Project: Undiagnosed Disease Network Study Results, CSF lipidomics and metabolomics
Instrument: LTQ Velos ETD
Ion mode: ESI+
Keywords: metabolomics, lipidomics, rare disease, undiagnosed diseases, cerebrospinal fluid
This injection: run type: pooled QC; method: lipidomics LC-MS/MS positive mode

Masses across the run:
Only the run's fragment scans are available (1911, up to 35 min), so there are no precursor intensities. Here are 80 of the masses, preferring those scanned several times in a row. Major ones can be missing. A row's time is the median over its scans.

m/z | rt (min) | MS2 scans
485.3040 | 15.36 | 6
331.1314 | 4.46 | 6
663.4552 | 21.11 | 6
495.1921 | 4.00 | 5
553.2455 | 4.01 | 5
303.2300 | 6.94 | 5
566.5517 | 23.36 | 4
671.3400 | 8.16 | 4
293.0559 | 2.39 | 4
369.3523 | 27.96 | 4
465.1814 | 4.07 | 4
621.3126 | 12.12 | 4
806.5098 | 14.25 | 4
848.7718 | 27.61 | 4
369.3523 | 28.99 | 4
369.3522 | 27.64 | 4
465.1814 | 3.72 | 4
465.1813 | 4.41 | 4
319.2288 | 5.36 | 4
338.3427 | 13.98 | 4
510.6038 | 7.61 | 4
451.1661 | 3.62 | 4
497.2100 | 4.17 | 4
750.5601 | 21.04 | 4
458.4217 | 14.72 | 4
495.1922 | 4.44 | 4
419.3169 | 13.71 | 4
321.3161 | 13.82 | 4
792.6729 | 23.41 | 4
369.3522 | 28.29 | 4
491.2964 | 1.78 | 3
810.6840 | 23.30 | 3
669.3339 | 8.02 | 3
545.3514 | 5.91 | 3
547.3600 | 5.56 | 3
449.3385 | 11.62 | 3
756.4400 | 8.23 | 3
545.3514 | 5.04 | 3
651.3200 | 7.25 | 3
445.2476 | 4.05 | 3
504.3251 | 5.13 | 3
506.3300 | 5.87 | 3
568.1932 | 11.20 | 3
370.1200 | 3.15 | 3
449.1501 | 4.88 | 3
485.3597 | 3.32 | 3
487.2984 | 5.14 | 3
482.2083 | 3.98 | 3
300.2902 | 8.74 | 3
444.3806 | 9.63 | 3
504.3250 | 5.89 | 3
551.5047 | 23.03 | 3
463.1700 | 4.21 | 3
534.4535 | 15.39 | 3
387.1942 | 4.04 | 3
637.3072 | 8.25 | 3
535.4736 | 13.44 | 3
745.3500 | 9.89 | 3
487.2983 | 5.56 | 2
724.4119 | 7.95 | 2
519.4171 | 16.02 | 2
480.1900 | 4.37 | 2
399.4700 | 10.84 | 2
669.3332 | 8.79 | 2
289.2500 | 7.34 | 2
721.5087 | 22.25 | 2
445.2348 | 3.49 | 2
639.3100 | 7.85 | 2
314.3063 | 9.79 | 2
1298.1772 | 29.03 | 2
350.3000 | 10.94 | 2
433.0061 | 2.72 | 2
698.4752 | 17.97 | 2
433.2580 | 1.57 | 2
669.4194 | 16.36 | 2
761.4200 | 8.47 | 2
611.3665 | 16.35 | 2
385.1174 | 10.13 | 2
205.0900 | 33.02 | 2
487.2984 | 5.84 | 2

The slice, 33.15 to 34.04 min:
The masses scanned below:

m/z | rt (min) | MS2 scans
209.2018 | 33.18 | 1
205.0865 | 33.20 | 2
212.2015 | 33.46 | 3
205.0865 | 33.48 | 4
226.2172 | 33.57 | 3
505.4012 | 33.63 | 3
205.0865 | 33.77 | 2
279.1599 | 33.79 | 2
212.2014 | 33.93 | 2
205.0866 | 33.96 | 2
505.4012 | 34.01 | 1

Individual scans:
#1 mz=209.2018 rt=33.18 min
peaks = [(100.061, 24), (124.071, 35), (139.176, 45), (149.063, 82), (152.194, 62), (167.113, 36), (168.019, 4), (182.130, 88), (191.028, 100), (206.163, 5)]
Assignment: Likely siloxane background ion. A better scan would help confirm this. (p = 0.93)

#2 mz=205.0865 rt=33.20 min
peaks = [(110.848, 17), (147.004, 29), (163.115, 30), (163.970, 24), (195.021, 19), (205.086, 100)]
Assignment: Ion formula probably C12H13O3+.

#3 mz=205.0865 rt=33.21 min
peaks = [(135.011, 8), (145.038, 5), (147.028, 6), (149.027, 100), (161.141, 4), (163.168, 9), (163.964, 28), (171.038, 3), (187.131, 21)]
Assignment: Ion formula probably C12H13O3+. Much of the strong signal is not assigned to this ion.

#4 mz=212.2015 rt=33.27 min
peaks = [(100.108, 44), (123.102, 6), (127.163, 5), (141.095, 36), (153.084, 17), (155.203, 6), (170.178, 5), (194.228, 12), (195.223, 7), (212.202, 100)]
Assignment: Ion formula probably C13H26NO+.

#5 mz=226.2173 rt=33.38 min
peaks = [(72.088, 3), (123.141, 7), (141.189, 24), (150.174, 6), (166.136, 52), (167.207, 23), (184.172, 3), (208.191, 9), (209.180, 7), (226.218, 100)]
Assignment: Ion formula probably C14H28NO+. A better scan would help confirm this.

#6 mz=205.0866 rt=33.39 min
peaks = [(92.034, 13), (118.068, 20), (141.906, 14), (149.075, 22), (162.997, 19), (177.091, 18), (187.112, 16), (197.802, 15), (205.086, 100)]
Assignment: Precursor loses CO to 177.091. Ion formula C12H13O3+; adduct and structure open. A better scan would help confirm this.

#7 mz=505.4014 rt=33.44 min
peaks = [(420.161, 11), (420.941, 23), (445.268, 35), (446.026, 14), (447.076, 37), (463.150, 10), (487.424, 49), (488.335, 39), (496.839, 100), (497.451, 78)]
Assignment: Ion formula probably C30H53N2O4+. A better scan would help confirm this. Much of the strong signal is not assigned to this ion.

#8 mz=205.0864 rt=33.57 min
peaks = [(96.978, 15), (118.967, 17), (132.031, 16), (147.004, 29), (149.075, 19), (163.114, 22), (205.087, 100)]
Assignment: Ion formula probably C12H13O3+. A better scan would help confirm this.

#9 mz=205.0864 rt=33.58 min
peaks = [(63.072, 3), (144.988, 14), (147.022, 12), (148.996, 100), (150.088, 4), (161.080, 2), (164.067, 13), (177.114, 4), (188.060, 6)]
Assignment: Ion formula probably C12H13O3+. A better scan would help confirm this. Much of the strong signal is not assigned to this ion.

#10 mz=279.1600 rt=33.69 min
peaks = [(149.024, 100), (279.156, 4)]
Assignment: Likely formula C16H22O4 ([M+H]+, ion C16H23O4+). (p = 0.78). Class: Benzene and substituted derivatives.
Chance of each structure for C16H22O4 [M+H]+:
  Dibutyl phthalate, CCCCOC(=O)c1ccccc1C(=O)OCCCC: 30%
  Octyl hydrogen phthalate, CCCCCCCCOC(=O)c1ccccc1C(=O)O: 6%
  Diisobutyl phthalate, CC(C)COC(=O)c1ccccc1C(=O)OCC(C)C: 6%
  other: 58%

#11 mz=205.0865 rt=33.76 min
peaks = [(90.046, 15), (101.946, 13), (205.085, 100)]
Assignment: Ion formula probably C12H13O3+. A better scan would help confirm this. (p = 0.70).
Chance of each structure for C12H12O3 [M+H]+:
  1-(3,5-diacetylphenyl)ethanone, CC(=O)c1cc(C(C)=O)cc(C(C)=O)c1: 12%
  3,7-dimethyl-1-oxo-2,3-dihydroindene-5-carboxylic acid, Cc1cc(C(=O)O)cc2c1C(=O)CC2C: 4%
  other: 84%

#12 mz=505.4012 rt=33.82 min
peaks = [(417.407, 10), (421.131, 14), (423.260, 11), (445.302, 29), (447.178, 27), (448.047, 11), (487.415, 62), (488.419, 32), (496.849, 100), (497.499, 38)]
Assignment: Ion formula probably C30H53N2O4+. A better scan would help confirm this. Much of the strong signal is not assigned to this ion.

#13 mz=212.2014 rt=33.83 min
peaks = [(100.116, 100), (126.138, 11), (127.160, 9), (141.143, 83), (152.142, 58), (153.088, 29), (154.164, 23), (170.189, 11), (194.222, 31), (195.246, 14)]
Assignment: Ion formula probably C13H26NO+.

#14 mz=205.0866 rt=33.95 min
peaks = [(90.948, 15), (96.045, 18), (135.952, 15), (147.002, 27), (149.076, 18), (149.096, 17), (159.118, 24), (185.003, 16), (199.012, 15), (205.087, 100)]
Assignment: Ion formula probably C12H13O3+. A better scan would help confirm this.

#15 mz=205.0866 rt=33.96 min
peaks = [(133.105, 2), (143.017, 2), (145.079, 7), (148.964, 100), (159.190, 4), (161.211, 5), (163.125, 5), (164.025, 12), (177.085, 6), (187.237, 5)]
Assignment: Ion formula probably C12H13O3+. A better scan would help confirm this. Much of the strong signal is not assigned to this ion.

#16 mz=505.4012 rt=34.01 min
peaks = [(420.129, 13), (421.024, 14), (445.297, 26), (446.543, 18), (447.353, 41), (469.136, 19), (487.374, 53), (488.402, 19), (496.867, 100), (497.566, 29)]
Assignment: Ion formula probably C30H53N2O4+. A better scan would help confirm this.

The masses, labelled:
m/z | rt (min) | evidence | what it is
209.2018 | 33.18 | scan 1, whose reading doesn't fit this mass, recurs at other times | no label (perhaps background, or a peak's tail)
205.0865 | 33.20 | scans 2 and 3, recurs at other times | tentatively C12H13O3+ (perhaps background, or a peak's tail)
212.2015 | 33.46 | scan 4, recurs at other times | tentatively C13H26NO+ (perhaps background, or a peak's tail)
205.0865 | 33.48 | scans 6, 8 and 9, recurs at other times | probably C12H13O3+ (perhaps background, or a peak's tail)
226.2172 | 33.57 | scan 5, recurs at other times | tentatively C14H28NO+ (perhaps background, or a peak's tail)
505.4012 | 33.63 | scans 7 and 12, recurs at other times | tentatively C30H53N2O4+ (the spectrum may be mixed) (perhaps background, or a peak's tail)
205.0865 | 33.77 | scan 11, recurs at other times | tentatively C12H13O3+ (perhaps background, or a peak's tail)
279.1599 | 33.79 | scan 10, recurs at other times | probably C16H22O4 [M+H]+ (perhaps background, or a peak's tail)
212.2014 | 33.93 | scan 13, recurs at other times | tentatively C13H26NO+ (perhaps background, or a peak's tail)
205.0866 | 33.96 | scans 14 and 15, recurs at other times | tentatively C12H13O3+ (perhaps background, or a peak's tail)
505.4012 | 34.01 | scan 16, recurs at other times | tentatively C30H53N2O4+ (perhaps background, or a peak's tail)